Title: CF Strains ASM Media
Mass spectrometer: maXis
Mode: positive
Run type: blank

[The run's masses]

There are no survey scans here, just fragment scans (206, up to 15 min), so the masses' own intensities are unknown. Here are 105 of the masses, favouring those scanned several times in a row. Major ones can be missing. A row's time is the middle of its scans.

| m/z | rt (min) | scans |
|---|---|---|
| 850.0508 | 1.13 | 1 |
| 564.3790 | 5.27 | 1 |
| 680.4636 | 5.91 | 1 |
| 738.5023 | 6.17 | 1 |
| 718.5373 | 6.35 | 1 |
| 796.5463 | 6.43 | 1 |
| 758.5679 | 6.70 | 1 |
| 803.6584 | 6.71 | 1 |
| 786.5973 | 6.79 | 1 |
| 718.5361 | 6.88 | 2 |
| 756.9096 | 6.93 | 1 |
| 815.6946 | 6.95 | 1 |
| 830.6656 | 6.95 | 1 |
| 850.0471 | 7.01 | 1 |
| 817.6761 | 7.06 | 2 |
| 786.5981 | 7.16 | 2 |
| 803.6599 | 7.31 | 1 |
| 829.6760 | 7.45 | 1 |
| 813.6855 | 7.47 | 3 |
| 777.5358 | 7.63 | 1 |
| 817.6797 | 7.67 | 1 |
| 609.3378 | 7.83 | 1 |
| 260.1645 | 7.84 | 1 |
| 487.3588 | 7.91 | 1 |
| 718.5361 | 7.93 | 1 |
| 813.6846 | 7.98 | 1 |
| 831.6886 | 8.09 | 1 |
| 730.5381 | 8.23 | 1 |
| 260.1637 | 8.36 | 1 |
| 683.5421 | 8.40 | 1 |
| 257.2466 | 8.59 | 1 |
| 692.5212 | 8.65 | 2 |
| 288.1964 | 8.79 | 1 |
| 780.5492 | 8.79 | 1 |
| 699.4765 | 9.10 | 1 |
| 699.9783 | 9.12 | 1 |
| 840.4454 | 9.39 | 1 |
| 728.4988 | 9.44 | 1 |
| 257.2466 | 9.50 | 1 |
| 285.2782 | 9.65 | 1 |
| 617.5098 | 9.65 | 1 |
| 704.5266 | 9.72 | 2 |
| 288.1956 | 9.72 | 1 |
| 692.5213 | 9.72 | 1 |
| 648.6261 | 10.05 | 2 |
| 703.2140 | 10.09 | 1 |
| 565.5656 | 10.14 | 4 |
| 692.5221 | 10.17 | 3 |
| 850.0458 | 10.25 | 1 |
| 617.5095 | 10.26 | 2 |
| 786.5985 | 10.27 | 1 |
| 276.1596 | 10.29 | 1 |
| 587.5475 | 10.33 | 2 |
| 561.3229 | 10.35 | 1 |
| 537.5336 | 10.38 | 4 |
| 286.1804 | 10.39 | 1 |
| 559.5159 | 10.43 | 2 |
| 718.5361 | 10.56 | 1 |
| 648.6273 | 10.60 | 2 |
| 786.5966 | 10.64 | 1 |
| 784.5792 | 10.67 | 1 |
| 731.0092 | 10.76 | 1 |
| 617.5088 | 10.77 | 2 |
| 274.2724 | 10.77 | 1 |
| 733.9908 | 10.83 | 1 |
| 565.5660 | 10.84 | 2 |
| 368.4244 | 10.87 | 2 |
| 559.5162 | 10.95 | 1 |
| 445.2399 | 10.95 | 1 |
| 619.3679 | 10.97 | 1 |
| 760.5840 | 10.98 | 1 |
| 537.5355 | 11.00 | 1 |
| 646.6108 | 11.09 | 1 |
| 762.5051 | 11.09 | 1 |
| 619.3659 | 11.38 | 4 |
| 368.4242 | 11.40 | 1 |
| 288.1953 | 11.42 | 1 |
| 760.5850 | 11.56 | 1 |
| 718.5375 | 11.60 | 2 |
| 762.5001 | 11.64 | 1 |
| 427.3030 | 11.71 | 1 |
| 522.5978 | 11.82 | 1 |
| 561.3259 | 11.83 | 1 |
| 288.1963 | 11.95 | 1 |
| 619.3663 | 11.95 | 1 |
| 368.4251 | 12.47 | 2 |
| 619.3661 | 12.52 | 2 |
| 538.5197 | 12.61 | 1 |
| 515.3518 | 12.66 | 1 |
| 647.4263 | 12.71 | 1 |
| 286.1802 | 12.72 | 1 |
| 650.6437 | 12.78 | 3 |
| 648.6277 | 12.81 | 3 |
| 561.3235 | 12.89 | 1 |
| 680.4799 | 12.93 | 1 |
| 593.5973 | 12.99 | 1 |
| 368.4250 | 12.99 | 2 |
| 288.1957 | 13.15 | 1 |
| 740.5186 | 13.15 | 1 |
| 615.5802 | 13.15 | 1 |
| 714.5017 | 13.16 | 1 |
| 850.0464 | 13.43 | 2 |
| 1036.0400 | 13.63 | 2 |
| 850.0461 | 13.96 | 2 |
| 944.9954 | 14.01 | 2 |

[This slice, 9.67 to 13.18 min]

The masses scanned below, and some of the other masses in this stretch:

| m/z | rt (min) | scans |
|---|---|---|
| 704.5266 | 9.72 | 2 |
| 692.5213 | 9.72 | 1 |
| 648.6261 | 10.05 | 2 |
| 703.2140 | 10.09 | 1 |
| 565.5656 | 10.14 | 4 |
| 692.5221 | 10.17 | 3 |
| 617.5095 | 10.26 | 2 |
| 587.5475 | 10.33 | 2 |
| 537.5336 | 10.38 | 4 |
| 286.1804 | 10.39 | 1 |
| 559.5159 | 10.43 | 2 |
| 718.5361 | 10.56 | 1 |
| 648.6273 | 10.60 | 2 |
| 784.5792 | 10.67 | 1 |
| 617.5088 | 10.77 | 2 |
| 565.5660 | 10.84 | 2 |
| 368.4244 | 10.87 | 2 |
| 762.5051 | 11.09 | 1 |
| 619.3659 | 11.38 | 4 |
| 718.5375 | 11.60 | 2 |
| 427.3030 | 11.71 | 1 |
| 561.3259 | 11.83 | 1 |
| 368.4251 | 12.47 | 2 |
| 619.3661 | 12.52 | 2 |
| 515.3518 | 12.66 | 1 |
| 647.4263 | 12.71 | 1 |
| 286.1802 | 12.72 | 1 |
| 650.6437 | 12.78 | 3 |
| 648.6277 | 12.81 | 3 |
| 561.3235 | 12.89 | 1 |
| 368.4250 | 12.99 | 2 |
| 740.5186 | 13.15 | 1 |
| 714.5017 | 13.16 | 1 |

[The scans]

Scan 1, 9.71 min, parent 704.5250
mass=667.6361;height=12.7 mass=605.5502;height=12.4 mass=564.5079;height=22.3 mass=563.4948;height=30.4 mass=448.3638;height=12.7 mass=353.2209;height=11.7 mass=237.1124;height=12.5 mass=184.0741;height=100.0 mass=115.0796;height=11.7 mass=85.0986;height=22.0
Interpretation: Level 3: PC 30:1 | C38H74NO8P | [M+H]+.
Annotated peaks: 184.0741: C5H15NO4P+ | 237.1124: C13H17O4+ | 564.5079: C32H71NO4P+

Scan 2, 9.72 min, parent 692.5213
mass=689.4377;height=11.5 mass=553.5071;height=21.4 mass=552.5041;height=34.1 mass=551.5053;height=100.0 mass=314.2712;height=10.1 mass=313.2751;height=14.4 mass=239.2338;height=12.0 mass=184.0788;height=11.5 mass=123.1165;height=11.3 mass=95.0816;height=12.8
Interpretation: The ion is C37H75NO8P+. Confidence 1.00. Likely class: Glycerophospholipids.
Annotated peaks: 123.1165: C9H15+ | 313.2751: C19H37O3+ | 314.2712: C18H36NO3+ | 551.5053: C35H67O4+

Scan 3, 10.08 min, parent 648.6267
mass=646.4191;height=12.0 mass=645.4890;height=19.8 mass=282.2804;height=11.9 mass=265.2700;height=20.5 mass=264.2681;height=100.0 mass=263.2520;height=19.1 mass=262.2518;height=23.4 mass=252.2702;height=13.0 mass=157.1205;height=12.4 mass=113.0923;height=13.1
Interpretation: Cer 18:1;O2/24:1, C42H81NO3, [M+H]+; ceramide by its class-specific fragments.
Annotated peaks: 252.2702: C17H34N+ | 262.2518: C18H32N+ | 264.2681: C18H34N+ | 282.2804: C18H36NO+

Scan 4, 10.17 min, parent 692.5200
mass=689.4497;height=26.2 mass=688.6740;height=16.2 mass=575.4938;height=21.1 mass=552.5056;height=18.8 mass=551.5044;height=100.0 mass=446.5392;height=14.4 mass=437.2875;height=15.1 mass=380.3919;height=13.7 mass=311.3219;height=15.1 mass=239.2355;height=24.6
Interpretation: Best ion formula, uncertain: C37H75NO8P+. Confidence 0.74. Likely class: Glycerophospholipids.
Annotated peaks: 239.2355: C16H31O+ | 380.3919: C25H50NO+ | 551.5044: C35H67O4+

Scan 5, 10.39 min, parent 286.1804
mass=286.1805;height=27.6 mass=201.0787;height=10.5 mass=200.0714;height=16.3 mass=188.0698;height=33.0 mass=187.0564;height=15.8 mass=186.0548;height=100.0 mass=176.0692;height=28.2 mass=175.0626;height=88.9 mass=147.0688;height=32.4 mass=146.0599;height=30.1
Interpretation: Ion C18H24NO2+, likely [M+H]+ of C18H23NO2; structure open. Confidence 0.92. Likely class: Quinolines and derivatives.
Annotated peaks: 146.0599: C9H8NO+ | 176.0692: C10H10NO2+ | 186.0548: C11H8NO2+ | 188.0698: C11H10NO2+ | 200.0714: C12H10NO2+ | 286.1805: C18H24NO2+ precursor

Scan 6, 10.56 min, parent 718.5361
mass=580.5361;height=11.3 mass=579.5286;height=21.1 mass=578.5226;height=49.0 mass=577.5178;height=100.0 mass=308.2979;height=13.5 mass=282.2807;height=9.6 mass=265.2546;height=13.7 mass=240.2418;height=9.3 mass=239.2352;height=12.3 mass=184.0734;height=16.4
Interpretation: The ion is C39H77NO8P+. Confidence 0.98. Likely class: Glycerophospholipids.
Annotated peaks: 184.0734: C5H15NO4P+ | 239.2352: C16H31O+ | 265.2546: C18H33O+ | 282.2807: C18H36NO+ | 577.5178: C37H69O4+

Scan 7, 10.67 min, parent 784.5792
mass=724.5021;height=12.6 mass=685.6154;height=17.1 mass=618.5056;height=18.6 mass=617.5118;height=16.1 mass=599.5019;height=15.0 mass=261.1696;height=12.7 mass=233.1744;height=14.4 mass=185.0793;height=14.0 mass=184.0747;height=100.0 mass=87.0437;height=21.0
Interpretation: Small ions: 87.0437 C4H7O2+.

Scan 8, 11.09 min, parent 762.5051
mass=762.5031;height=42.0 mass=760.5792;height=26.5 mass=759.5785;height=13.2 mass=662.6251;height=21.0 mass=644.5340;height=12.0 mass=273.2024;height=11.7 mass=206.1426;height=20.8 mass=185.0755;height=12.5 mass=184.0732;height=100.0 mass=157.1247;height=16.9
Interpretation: The ion is best explained as C43H73NO8P+.
Annotated peaks: 184.0732: C5H15NO4P+ | 762.5031: C43H73NO8P+ precursor

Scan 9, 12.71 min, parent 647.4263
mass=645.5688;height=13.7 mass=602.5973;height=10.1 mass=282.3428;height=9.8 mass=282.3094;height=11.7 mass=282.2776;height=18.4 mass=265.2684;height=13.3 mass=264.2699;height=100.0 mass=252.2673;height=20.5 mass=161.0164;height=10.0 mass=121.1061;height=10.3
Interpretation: Unassigned.

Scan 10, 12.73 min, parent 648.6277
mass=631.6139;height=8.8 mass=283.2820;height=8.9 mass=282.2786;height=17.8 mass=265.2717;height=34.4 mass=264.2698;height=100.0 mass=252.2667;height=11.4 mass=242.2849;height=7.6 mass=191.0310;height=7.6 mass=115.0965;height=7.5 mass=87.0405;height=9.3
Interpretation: ceramide; Cer 18:1;O2/24:1; C42H81NO3; [M+H]+. Double-bond positions are not determined.
Annotated peaks: 242.2849: C16H36N+ | 252.2667: C17H34N+ | 264.2698: C18H34N+ | 282.2786: C18H36NO+

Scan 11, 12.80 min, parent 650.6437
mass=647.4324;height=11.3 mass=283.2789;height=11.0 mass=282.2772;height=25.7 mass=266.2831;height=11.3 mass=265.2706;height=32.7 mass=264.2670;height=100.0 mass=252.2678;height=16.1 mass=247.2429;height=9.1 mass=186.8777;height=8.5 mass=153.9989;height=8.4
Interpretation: The fragments point to ceramide: Cer 18:1;O2/24:0, C42H83NO3, [M+H]+.
Annotated peaks: 247.2429: C18H31+ | 252.2678: C17H34N+ | 264.2670: C18H34N+ | 266.2831: C18H36N+ | 282.2772: C18H36NO+

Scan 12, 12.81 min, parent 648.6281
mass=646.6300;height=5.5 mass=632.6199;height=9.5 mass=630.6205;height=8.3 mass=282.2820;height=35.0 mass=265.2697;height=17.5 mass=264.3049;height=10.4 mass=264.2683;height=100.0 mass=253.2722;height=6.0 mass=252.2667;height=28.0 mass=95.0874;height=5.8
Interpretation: ceramide; Cer 18:1;O2/24:1; C42H81NO3; [M+H]+.
Annotated peaks: 252.2667: C17H34N+ | 264.2683: C18H34N+ | 630.6205: C42H80NO2+

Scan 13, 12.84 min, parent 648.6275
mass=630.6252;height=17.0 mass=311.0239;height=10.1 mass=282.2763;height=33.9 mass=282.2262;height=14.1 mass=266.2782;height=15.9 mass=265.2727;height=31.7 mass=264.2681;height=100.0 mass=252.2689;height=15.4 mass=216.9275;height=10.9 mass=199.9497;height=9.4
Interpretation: Lipid: Cer 18:1;O2/24:1 (C42H81NO3, [M+H]+).
Annotated peaks: 252.2689: C17H34N+ | 264.2681: C18H34N+

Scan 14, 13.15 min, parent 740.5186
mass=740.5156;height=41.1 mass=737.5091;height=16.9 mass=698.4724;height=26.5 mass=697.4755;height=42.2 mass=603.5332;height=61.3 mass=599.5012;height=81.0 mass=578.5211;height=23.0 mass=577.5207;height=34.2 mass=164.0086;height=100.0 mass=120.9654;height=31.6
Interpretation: Ion C39H76NNaO8P+, likely [M+Na]+ of C39H76NO8P; structure open. Confidence 0.74. Likely class: Glycerophospholipids.
Annotated peaks: 164.0086: C2H8NNaO4P+ | 599.5012: C37H68NaO4+ | 603.5332: C37H72NaO4+ | 697.4755: C37H71NaO8P+ | 698.4724: C36H70NNaO8P+ | 740.5156: C39H76NNaO8P+ precursor

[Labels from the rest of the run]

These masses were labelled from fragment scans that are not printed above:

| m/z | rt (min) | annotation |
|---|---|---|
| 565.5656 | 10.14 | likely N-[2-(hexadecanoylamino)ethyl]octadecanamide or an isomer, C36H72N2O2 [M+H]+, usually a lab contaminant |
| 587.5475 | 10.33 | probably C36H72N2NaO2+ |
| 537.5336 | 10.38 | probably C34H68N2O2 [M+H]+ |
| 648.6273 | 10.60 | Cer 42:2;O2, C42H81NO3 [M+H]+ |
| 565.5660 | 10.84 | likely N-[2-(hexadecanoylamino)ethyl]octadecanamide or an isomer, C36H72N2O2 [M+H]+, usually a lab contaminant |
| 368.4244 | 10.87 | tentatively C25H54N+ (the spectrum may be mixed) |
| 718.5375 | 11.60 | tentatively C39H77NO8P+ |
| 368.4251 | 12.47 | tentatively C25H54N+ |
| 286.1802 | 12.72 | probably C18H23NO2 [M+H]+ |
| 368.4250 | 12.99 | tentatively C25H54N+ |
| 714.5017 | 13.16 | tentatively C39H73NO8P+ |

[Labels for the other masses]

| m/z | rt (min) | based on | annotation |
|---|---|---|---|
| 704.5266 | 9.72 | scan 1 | PC 30:1, C38H74NO8P [M+H]+ |
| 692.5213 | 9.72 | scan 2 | C37H75NO8P+ |
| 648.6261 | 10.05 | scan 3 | Cer 18:1;O2/24:1, C42H81NO3 [M+H]+ |
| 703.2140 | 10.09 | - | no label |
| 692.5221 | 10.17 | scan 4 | tentatively C37H75NO8P+ |
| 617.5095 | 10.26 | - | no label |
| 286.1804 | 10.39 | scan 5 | probably C18H23NO2 [M+H]+ |
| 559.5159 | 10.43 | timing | probably [M+Na]+ of the molecule that gives 537.5336 (C34H68N2O2) |
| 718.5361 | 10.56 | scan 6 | C39H77NO8P+ |
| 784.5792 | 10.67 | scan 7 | no label |
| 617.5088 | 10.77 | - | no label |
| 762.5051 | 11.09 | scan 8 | C43H73NO8P+ |
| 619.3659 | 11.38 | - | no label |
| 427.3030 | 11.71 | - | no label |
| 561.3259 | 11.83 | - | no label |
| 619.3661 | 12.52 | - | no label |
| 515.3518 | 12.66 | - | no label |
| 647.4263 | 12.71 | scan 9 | no label |
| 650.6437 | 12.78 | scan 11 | Cer 18:1;O2/24:0, C42H83NO3 [M+H]+ |
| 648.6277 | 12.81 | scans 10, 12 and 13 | Cer 18:1;O2/24:1, C42H81NO3 [M+H]+ |
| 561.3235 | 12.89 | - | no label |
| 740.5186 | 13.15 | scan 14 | probably C39H76NO8P [M+Na]+ |

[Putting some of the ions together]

- At 10.38 min, 2 masses probably come from one molecule, C34H68N2O2: 537.5336 [M+H]+ and 559.5159 [M+Na]+.